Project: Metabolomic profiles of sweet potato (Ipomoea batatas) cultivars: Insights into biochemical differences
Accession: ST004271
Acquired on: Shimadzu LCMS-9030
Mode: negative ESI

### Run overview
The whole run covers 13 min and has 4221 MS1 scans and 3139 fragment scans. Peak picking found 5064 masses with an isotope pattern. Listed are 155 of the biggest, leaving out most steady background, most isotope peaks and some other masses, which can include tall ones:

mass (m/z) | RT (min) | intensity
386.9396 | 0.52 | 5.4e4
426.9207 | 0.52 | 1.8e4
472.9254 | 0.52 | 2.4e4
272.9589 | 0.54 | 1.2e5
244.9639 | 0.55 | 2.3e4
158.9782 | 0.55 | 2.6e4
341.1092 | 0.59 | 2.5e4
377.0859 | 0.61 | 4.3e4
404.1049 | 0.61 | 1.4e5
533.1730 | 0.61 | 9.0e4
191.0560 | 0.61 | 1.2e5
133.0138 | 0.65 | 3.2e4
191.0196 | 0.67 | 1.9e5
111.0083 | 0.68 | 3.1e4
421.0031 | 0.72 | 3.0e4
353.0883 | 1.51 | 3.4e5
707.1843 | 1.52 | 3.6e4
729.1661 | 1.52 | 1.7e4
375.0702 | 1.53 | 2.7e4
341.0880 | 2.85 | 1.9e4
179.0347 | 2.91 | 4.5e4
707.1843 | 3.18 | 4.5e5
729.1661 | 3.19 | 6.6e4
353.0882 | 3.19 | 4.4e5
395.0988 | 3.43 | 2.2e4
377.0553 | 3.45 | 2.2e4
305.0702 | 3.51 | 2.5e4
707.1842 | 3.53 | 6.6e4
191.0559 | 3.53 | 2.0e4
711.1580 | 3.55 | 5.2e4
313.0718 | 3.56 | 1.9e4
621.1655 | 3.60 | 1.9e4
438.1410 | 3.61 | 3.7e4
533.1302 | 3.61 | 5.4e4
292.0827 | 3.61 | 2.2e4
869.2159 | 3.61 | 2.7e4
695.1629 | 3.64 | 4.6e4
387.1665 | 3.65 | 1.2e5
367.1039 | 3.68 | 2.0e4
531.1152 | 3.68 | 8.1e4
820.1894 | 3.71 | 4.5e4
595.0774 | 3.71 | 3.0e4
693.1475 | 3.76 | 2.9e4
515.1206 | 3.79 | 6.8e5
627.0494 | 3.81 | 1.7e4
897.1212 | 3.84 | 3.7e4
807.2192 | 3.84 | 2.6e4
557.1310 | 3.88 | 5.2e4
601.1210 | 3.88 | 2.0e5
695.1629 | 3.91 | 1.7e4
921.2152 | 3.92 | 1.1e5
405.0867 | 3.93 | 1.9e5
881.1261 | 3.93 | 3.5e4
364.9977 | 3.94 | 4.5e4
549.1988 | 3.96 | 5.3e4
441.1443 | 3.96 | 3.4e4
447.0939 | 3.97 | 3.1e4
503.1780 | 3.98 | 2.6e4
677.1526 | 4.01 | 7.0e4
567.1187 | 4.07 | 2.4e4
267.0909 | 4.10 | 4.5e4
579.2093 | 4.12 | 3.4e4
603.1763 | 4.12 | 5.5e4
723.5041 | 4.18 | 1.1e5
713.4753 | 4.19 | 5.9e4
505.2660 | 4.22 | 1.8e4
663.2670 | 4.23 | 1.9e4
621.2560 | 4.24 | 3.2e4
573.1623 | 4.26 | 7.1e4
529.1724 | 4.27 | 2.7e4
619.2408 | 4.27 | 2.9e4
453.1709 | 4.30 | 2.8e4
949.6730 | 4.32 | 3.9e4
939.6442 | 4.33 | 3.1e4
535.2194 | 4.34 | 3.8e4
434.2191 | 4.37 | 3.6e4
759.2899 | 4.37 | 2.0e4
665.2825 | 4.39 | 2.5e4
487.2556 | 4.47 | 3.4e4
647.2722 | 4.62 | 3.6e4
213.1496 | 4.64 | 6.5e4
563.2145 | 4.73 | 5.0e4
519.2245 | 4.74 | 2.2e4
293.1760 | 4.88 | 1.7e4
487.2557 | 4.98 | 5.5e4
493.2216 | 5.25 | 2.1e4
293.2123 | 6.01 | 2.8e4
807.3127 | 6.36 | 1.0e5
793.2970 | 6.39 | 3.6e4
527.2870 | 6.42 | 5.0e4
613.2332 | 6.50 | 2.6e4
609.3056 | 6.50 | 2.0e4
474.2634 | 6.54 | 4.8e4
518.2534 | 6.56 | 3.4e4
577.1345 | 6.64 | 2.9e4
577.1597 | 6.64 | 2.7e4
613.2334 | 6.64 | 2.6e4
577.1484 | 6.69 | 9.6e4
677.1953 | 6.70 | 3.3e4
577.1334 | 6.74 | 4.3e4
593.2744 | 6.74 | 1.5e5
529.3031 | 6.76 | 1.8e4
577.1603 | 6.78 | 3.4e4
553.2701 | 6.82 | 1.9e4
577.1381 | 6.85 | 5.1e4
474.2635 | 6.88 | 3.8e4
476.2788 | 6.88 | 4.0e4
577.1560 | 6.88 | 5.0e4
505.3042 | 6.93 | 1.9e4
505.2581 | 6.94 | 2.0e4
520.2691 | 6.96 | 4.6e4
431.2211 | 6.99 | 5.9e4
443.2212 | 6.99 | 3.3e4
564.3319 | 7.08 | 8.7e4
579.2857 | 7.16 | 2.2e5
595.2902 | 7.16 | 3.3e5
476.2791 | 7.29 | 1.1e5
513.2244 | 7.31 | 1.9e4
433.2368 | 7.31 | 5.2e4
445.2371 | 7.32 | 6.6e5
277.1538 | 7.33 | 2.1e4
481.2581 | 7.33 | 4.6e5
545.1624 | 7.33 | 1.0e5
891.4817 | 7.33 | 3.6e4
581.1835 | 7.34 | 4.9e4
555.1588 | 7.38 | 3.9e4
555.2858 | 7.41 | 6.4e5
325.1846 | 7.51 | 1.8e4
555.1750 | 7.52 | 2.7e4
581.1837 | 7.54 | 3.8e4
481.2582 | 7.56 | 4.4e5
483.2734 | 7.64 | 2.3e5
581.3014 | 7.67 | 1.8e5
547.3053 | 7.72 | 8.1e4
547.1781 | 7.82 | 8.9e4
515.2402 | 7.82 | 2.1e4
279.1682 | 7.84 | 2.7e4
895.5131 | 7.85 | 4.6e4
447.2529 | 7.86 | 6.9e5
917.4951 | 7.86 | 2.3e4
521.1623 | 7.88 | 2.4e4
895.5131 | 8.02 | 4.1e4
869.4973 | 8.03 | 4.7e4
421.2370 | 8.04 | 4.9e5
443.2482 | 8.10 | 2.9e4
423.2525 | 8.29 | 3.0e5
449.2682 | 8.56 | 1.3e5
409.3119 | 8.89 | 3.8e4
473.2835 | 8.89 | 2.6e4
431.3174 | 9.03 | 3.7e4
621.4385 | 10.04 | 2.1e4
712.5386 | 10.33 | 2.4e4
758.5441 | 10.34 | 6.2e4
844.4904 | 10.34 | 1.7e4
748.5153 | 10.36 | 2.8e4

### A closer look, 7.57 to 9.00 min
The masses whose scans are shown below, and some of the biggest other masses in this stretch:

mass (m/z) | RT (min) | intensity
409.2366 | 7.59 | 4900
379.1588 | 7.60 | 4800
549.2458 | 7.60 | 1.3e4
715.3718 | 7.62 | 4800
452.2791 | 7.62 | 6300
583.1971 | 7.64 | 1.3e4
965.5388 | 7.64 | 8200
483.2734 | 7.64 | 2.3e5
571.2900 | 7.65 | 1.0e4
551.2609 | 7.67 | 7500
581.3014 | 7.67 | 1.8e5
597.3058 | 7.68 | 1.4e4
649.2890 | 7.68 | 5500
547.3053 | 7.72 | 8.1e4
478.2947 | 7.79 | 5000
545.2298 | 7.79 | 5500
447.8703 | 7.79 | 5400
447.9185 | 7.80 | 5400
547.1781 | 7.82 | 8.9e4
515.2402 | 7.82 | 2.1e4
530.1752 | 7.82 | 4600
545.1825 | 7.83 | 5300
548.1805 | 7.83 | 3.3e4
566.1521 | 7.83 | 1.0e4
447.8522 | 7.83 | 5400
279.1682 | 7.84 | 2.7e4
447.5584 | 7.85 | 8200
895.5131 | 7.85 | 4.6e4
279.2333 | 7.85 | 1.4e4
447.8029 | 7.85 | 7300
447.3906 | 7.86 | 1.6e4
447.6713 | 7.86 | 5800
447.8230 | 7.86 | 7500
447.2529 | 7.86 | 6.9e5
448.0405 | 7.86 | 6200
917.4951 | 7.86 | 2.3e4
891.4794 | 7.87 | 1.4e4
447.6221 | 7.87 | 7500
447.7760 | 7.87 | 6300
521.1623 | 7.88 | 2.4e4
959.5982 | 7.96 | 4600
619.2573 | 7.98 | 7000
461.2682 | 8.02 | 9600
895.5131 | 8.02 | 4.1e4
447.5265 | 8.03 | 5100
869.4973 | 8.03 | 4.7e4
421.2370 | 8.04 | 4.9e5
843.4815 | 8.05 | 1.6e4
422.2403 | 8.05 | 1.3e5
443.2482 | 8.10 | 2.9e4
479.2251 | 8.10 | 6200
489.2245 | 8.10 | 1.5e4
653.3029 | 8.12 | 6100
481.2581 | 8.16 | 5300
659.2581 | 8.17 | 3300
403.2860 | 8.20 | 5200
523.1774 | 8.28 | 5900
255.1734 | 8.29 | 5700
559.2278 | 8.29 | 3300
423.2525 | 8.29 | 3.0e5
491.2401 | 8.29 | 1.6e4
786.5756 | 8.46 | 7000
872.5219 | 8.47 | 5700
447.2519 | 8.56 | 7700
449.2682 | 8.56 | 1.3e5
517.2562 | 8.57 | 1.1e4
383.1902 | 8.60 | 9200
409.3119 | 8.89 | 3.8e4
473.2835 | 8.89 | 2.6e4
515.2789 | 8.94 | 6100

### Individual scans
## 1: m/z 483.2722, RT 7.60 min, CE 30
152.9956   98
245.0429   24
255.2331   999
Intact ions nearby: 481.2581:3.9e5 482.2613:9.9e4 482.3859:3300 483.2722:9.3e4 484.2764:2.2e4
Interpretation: LPG 16:0, C22H45O9P, [M-H]-; lysophosphatidylglycerol by its class-specific fragments.
Assigned peaks: 255.2331 = C16H31O2-; 152.9956 = C3H6O5P-

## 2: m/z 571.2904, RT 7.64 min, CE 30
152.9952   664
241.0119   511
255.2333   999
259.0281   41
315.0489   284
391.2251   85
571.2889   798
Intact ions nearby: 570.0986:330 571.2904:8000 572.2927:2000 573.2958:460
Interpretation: Lipid: LPI 16:0 (C25H49O12P, [M-H]-).
Assigned peaks: 571.2889 = C25H48O12P- precursor; 391.2251 = C19H36O6P-; 315.0489 = C9H16O10P-; 255.2333 = C16H31O2-; 241.0119 = C6H10O8P-; 152.9952 = C3H6O5P-

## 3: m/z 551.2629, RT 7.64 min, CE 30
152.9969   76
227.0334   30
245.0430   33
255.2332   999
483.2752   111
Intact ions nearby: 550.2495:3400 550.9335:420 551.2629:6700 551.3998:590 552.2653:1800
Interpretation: Comes out with scan 1, and together they fit one molecule, C22H45O9P, as [M-H]- there and [M-H+HCOONa]- here. Probably LPG 16:0, C22H45O9P, as [M-H+HCOONa]-. This ion alone may not settle the call. (p = 0.75).
Assigned peaks: 255.2332 = C16H31O2-

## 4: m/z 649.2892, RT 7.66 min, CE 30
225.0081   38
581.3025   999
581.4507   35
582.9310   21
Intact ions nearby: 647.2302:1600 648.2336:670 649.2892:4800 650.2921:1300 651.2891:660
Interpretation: A weak lead: SQMG 18:1, C27H50O11S, [M-H+HCOONa]-. This ion alone may not settle the call. (p = 0.55).
Assigned peaks: 581.3025 = C27H49O11S- loss of CHNaO2

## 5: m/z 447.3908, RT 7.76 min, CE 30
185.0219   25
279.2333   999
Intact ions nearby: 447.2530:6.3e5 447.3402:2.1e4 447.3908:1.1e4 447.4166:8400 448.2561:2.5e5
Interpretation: Likely multiply charged ion. This ion alone may not settle the call. (p = 0.90) The spectrum may be mixed.

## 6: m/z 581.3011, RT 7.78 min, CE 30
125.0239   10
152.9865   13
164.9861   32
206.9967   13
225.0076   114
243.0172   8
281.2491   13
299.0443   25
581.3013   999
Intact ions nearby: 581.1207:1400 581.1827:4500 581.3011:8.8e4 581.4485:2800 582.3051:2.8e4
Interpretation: Comes out with scan 4, and the two masses fit one molecule, C27H50O11S, as [M-H+HCOONa]- there and [M-H]- here. A weak lead: SQMG 18:1, C27H50O11S, [M-H]-. (p = 0.59).
Assigned peaks: 581.3013 = C27H49O11S- precursor; 299.0443 = C9H15O9S-; 281.2491 = C18H33O2-; 243.0172 = C6H11O8S-; 225.0076 = C6H9O7S-; 206.9967 = C6H7O6S-; 164.9861 = C4H5O5S-; 152.9865 = C3H5O5S-; 125.0239 = C6H5O3-

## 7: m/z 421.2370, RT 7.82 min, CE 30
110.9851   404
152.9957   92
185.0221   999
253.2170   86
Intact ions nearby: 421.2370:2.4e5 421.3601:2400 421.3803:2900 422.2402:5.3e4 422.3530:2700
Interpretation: Likely formula C20H39O7P ([M-H]-, ion C20H38O7P-). (p = 0.92). Likely class: Glycerophospholipids.
Assigned peaks: 253.2170 = C16H29O2-; 185.0221 = C4H10O6P-; 152.9957 = C3H6O5P-; 110.9851 = CH4O4P-
Candidates for C20H39O7P [M-H]-, with the chance of each: CCCCCCC=CCCCCCCCC(=O)OCC(O)COP(=O)(O)OC (in silico) (17%); none of these (83%)

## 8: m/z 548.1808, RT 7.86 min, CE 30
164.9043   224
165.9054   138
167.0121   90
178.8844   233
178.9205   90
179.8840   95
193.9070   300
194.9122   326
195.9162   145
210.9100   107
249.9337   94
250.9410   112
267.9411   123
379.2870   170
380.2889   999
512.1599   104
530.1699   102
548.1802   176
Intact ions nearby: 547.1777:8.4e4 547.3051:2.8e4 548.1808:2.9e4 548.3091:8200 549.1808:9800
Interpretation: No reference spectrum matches. No formula scored well. Mass differences fit H2O to 530.1699, 2 H2O to 512.1599.

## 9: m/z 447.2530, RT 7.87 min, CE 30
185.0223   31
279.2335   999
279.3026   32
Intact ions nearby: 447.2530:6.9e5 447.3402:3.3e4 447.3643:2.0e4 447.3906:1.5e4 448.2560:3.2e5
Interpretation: [M-H]- of C22H41O7P; a weak lead is CCCCCC=CCC=CCCCCCCCC(=O)OCC(O)COP(=O)(O)OC or something close to it. (p = 0.56). Likely class: Glycerophospholipids.
Assigned peaks: 279.2335 = C18H31O2-

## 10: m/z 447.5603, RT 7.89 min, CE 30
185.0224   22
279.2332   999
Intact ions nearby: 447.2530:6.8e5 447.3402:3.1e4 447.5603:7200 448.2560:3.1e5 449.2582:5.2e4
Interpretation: Likely multiply charged ion. This ion alone may not settle the call. (p = 0.90) The spectrum may be mixed.

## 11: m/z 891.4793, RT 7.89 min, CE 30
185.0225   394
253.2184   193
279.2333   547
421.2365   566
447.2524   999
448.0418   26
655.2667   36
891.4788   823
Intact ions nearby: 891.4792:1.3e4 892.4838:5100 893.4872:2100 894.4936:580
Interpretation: Likely formula C22H39O7P ([2M-H]-, ion C44H77O14P2-). This ion alone may not settle the call. (p = 0.72).
Assigned peaks: 891.4788 = C44H77O14P2- precursor; 279.2333 = C18H31O2-; 253.2184 = C16H29O2-; 185.0225 = C4H10O6P-

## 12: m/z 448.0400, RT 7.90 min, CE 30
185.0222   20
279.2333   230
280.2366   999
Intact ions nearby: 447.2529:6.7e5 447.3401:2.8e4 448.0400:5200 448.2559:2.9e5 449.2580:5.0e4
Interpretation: Likely multiply charged ion. This ion alone may not settle the call. (p = 0.90) The spectrum may be mixed.

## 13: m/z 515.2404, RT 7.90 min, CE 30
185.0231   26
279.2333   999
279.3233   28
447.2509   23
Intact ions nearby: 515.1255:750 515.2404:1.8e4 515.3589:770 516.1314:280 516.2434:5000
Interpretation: Comes out with scan 9, and the two masses fit one molecule, C22H41O7P, as [M-H]- there and [M-H+HCOONa]- here. So this ion is probably C23H41NaO9P-.
Assigned peaks: 279.2333 = C18H31O2-

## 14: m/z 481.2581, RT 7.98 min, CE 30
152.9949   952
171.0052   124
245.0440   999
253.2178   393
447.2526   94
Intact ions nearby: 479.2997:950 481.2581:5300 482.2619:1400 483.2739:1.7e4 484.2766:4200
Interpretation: Lipid: LPG 16:1 (C22H43O9P, [M-H]-). Double-bond position and branching are not determined.
Assigned peaks: 253.2178 = C16H29O2-; 171.0052 = C3H8O6P-; 152.9949 = C3H6O5P-

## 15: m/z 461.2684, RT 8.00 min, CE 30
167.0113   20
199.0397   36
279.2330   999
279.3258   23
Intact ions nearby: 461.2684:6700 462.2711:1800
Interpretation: Likely formula C23H43O7P ([M-H]-, ion C23H42O7P-). (p = 0.98). Likely class: Glycerophospholipids.
Assigned peaks: 279.2330 = C18H31O2-
Candidates for C23H43O7P [M-H]-, with the chance of each: CCCCCC=CCC=CCCCCCCCC(=O)OCC(O)COP(=O)(O)OCC (50%); CCCCCC=CCC=CCCCCCCCC(=O)OC(CO)COP(=O)(O)OCC (in silico) (4%); none of these (46%)

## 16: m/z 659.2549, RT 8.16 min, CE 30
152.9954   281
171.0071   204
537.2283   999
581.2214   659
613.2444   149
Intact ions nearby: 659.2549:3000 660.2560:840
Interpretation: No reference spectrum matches. Formula candidates: C34H45O9P2-, score 0.53; C23H48O19P-, score 0.44. Top candidate: [M-H]- of C34H46O9P2. If C34H45O9P2-: fragments: 613.2444 C33H43O7P2-, 581.2214 C32H39O6P2-, 537.2283 C34H33O6-, 171.0071 C3H8O6P-, 152.9954 C3H6O5P-. Mass differences fit CH2O2 to 613.2444.

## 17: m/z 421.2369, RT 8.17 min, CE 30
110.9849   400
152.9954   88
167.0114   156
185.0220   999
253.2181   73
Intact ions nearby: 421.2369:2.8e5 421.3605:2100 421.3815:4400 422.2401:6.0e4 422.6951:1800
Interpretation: Likely formula C20H39O7P ([M-H]-, ion C20H38O7P-). (p = 0.91).
Assigned peaks: 253.2181 = C16H29O2-; 185.0220 = C4H10O6P-; 167.0114 = C4H8O5P-; 152.9954 = C3H6O5P-; 110.9849 = CH4O4P-
Candidates for C20H39O7P [M-H]-, with the chance of each: CCCCCCC=CCCCCCCCC(=O)OCC(O)COP(=O)(O)OC (in silico) (17%); none of these (83%)

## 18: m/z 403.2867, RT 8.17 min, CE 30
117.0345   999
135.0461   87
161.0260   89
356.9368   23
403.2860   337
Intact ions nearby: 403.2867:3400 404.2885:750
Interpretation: Likely formula C25H40O4 ([M-H]-, ion C25H39O4-). (p = 0.99).
Assigned peaks: 403.2860 = C25H39O4- precursor; 117.0345 = C8H5O-
Candidates for C25H40O4 [M-H]-, with the chance of each: bis(2-ethylhexyl) 2-phenylpropanedioate, CCCCC(CC)COC(=O)C(C(=O)OCC(CC)CCCC)c1ccccc1 (12%); hexadecyl 3-(3,5-dihydroxyphenyl)prop-2-enoate, CCCCCCCCCCCCCCCCOC(=O)C=Cc1cc(O)cc(O)c1 (10%); none of these (78%)

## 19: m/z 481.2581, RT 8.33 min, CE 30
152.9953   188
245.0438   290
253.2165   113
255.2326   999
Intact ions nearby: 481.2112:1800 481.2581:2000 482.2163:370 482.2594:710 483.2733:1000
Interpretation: Ion formula C22H42O9P-; adduct and structure open. (p = 1.00).
Assigned peaks: 255.2326 = C16H31O2-; 253.2165 = C16H29O2-; 152.9953 = C3H6O5P-

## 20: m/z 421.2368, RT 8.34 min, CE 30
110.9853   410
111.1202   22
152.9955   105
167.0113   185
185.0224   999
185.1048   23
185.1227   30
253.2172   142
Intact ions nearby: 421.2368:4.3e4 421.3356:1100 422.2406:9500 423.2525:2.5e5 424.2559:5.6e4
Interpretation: Likely formula C20H39O7P ([M-H]-, ion C20H38O7P-). (p = 0.91). Likely class: Glycerophospholipids.
Assigned peaks: 253.2172 = C16H29O2-; 185.0224 = C4H10O6P-; 167.0113 = C4H8O5P-; 152.9955 = C3H6O5P-; 110.9853 = CH4O4P-
Candidates for C20H39O7P [M-H]-, with the chance of each: CCCCCCC=CCCCCCCCC(=O)OCC(O)COP(=O)(O)OC (in silico) (17%); none of these (83%)

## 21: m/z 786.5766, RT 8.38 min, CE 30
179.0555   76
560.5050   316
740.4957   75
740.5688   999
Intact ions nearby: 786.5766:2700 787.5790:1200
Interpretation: Ion formula C43H80NO11-; adduct and structure open. (p = 1.00). Likely class: Sphingolipids.
Assigned peaks: 740.5688 = C42H78NO9- loss of CH2O2; 560.5050 = C36H66NO3-; 179.0555 = C6H11O6-

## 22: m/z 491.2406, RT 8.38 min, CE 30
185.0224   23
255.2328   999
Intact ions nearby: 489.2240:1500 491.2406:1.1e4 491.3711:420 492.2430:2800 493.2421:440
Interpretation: Ion formula C21H41NaO9P-; adduct and structure open. This ion alone may not settle the call. (p = 0.95).
Assigned peaks: 255.2328 = C16H31O2-

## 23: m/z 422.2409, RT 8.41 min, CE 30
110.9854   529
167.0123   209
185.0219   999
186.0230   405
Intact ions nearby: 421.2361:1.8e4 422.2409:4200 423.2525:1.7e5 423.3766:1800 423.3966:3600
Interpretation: Likely formula C20H39O7P ([M-H]-, ion C20H38O7P-). The selected precursor is its M+1 isotope peak. (p = 0.85)

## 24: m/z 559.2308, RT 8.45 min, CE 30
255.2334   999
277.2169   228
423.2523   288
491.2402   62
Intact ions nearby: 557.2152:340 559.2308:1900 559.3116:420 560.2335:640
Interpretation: Likely formula C22H39O7P ([M+CF3COO]-, ion C24H39F3O9P-). This ion alone may not settle the call. (p = 0.86).
Assigned peaks: 255.2334 = C16H31O2-

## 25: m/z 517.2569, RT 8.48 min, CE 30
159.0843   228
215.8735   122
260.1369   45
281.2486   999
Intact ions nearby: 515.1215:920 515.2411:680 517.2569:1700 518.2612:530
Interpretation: Likely formula C22H43O7P ([M-H+HCOONa]-, ion C23H43NaO9P-). (p = 0.92). Likely class: Glycerophospholipids. This ion alone may not settle the call.
Assigned peaks: 281.2486 = C18H33O2-

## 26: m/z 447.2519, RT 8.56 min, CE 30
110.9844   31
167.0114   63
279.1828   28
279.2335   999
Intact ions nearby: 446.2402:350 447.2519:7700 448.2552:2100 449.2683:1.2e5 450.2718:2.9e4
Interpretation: [M-H]- of C22H41O7P; a weak lead is CCCCCC=CCC=CCCCCCCCC(=O)OCC(O)COP(=O)(O)OC or something close to it. (p = 0.56).
Assigned peaks: 279.2335 = C18H31O2-; 167.0114 = C4H8O5P-

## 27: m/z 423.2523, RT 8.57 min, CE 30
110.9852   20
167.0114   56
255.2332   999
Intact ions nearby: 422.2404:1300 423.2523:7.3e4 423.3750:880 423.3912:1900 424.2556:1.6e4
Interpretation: [M-H]- of C20H41O7P; a weak lead is CCCCCCCCCCCCCCCC(=O)OCC(O)COP(=O)(O)OC or something close to it. (p = 0.55).
Assigned peaks: 255.2332 = C16H31O2-; 167.0114 = C4H8O5P-

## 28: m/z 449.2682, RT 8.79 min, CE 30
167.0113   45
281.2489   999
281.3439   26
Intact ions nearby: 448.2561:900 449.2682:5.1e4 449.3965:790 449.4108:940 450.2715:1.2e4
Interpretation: This mass peaks at the same time as that of scan 25, and together they fit one molecule, C22H43O7P, as [M-H+HCOONa]- there and [M-H]- here. So this ion is probably C22H42O7P-.
Assigned peaks: 281.2489 = C18H33O2-; 167.0113 = C4H8O5P-
Candidates for C22H43O7P [M-H]-, with the chance of each: CCCCCCCCC=CCCCCCCCC(=O)OCC(O)COP(=O)(O)OC (47%); CCCCCCCCC=CCCCCCCCC(=O)OC(CO)COP(=O)(O)OC (17%); (2-methoxy-3-phosphonooxypropyl) (Z)-octadec-9-enoate, CCCCCCCCC=CCCCCCCCC(=O)OCC(COP(=O)(O)O)OC (4%); none of these (32%)

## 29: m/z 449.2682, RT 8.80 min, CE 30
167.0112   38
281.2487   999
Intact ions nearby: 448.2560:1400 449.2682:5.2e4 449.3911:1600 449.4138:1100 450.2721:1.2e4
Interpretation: This mass peaks at the same time as that of scan 25, and together they fit one molecule, C22H43O7P, as [M-H+HCOONa]- there and [M-H]- here. So this ion is probably C22H42O7P-.
Assigned peaks: 281.2487 = C18H33O2-
Candidates for C22H43O7P [M-H]-, with the chance of each: CCCCCCCCC=CCCCCCCCC(=O)OCC(O)COP(=O)(O)OC (47%); CCCCCCCCC=CCCCCCCCC(=O)OC(CO)COP(=O)(O)OC (17%); (2-methoxy-3-phosphonooxypropyl) (Z)-octadec-9-enoate, CCCCCCCCC=CCCCCCCCC(=O)OCC(COP(=O)(O)O)OC (4%); none of these (32%)

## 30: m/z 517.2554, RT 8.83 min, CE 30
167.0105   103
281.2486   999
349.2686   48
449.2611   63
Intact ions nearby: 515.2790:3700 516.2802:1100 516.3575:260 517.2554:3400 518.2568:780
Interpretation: Likely formula C22H43O7P ([M-H+HCOONa]-, ion C23H43NaO9P-). (p = 0.87). Likely class: Glycerophospholipids. This ion alone may not settle the call.
Assigned peaks: 281.2486 = C18H33O2-

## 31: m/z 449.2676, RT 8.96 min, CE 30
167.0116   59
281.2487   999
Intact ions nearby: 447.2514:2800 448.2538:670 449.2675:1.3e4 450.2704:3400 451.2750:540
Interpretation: This mass peaks at the same time as that of scan 25, and the two masses fit one molecule, C22H43O7P, as [M-H+HCOONa]- there and [M-H]- here. The ion is then C22H42O7P-.
Assigned peaks: 281.2487 = C18H33O2-; 167.0116 = C4H8O5P-
Candidates for C22H43O7P [M-H]-, with the chance of each: CCCCCCCCC=CCCCCCCCC(=O)OCC(O)COP(=O)(O)OC (47%); CCCCCCCCC=CCCCCCCCC(=O)OC(CO)COP(=O)(O)OC (17%); (2-methoxy-3-phosphonooxypropyl) (Z)-octadec-9-enoate, CCCCCCCCC=CCCCCCCCC(=O)OCC(COP(=O)(O)O)OC (4%); none of these (32%)

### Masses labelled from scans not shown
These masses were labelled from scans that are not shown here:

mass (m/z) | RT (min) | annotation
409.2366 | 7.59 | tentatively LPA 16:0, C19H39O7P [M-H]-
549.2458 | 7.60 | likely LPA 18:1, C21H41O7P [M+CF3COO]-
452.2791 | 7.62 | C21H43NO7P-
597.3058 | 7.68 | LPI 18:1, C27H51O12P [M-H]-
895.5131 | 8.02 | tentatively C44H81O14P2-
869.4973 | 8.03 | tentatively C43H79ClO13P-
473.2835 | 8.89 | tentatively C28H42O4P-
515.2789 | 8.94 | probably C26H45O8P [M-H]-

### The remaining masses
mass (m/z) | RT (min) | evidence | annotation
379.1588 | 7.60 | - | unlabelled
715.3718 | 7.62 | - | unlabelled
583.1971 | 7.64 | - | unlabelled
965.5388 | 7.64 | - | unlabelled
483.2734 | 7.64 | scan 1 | LPG 16:0, C22H45O9P [M-H]-
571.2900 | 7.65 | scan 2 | LPI 16:0, C25H49O12P [M-H]-
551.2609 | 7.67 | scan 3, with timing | probably [M-H+HCOONa]- of the molecule that gives 483.2734 (LPG 16:0)
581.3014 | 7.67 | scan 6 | tentatively SQMG 18:1, C27H50O11S [M-H]-
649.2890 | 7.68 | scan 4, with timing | probably [M-H+HCOONa]- of the molecule that gives 581.3014 (tentatively SQMG 18:1)
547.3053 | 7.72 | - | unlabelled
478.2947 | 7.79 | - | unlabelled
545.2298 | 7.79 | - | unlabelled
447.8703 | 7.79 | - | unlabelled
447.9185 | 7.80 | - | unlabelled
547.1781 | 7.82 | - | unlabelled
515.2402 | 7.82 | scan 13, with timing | probably [M-H+HCOONa]- of the molecule that gives 447.2529 (tentatively CCCCCC=CCC=CCCCCCCCC(=O)OCC(O)COP(=O)(O)OC or an isomer)
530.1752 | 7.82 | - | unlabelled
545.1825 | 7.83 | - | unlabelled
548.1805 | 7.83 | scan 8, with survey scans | probably an isotope peak of 547.1781
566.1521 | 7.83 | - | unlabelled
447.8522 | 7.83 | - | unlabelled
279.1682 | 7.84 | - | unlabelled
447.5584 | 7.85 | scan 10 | probably a multiply charged ion
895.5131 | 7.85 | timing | probably [2M-H]- of the molecule that gives 447.2529 (tentatively CCCCCC=CCC=CCCCCCCCC(=O)OCC(O)COP(=O)(O)OC or an isomer)
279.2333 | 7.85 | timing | probably an in-source fragment of the molecule that gives 447.2529 (tentatively CCCCCC=CCC=CCCCCCCCC(=O)OCC(O)COP(=O)(O)OC or an isomer)
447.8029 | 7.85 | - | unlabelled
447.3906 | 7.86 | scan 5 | probably a multiply charged ion
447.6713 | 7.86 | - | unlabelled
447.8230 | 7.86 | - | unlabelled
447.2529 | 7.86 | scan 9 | tentatively CCCCCC=CCC=CCCCCCCCC(=O)OCC(O)COP(=O)(O)OC or an isomer, C22H41O7P [M-H]-
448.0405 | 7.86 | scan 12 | probably a multiply charged ion
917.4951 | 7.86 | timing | probably [2M+Na-2H]- of the molecule that gives 447.2529 (tentatively CCCCCC=CCC=CCCCCCCCC(=O)OCC(O)COP(=O)(O)OC or an isomer)
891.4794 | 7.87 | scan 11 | probably C22H39O7P [2M-H]-
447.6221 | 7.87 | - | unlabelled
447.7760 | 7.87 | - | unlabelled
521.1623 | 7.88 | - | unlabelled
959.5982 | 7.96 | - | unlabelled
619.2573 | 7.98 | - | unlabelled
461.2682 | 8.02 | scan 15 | probably C23H43O7P [M-H]-
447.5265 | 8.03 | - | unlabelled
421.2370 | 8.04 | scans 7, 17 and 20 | probably C20H39O7P [M-H]-
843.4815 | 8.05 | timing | probably [2M-H]- of the molecule that gives 421.2370 (C20H39O7P)
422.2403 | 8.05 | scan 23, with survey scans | probably an isotope peak of 421.2370
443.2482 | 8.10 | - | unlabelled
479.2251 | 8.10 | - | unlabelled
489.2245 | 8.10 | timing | probably [M-H+HCOONa]- of the molecule that gives 421.2370 (C20H39O7P)
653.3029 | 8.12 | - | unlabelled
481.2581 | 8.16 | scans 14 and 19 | LPG 16:1, C22H43O9P [M-H]-
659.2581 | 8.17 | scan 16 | unlabelled
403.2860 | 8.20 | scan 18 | probably C25H40O4 [M-H]-
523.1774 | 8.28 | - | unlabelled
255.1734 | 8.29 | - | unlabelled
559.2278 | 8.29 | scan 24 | probably C22H39O7P [M+CF3COO]-
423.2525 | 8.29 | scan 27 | tentatively CCCCCCCCCCCCCCCC(=O)OCC(O)COP(=O)(O)OC or an isomer, C20H41O7P [M-H]-
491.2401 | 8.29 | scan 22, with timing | probably [M-H+HCOONa]- of the molecule that gives 423.2525 (tentatively CCCCCCCCCCCCCCCC(=O)OCC(O)COP(=O)(O)OC or an isomer)
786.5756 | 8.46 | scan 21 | C43H80NO11-
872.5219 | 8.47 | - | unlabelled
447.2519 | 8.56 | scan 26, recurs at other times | tentatively CCCCCC=CCC=CCCCCCCCC(=O)OCC(O)COP(=O)(O)OC or an isomer, C22H41O7P [M-H]- (perhaps background, or a peak's tail)
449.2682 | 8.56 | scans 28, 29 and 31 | probably C22H43O7P [M-H]-
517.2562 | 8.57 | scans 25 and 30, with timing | probably [M-H+HCOONa]- of the molecule that gives 449.2682 (C22H43O7P)
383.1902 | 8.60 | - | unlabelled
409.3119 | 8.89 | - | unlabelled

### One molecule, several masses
- At 7.64 min, 2 masses probably come from one molecule, LPG 16:0 (C22H45O9P): 483.2734 [M-H]- and 551.2609 [M-H+HCOONa]-.
- At 7.67 min, 2 masses probably come from one molecule, tentatively SQMG 18:1 (C27H50O11S): 581.3014 [M-H]- and 649.2890 [M-H+HCOONa]-.
- At 7.86 min, 5 masses probably come from one molecule, tentatively CCCCCC=CCC=CCCCCCCCC(=O)OCC(O)COP(=O)(O)OC or an isomer (C22H41O7P): 447.2529 [M-H]-, 515.2402 [M-H+HCOONa]-, 895.5131 [2M-H]-, 917.4951 [2M+Na-2H]- and 279.2333 fragment.
- At 8.04 min, 3 masses probably come from one molecule, C20H39O7P: 421.2370 [M-H]-, 489.2245 [M-H+HCOONa]- and 843.4815 [2M-H]-.
- At 8.29 min, 2 masses probably come from one molecule, tentatively CCCCCCCCCCCCCCCC(=O)OCC(O)COP(=O)(O)OC or an isomer (C20H41O7P): 423.2525 [M-H]- and 491.2401 [M-H+HCOONa]-.
- At 8.56 min, 2 masses probably come from one molecule, C22H43O7P: 449.2682 [M-H]- and 517.2562 [M-H+HCOONa]-.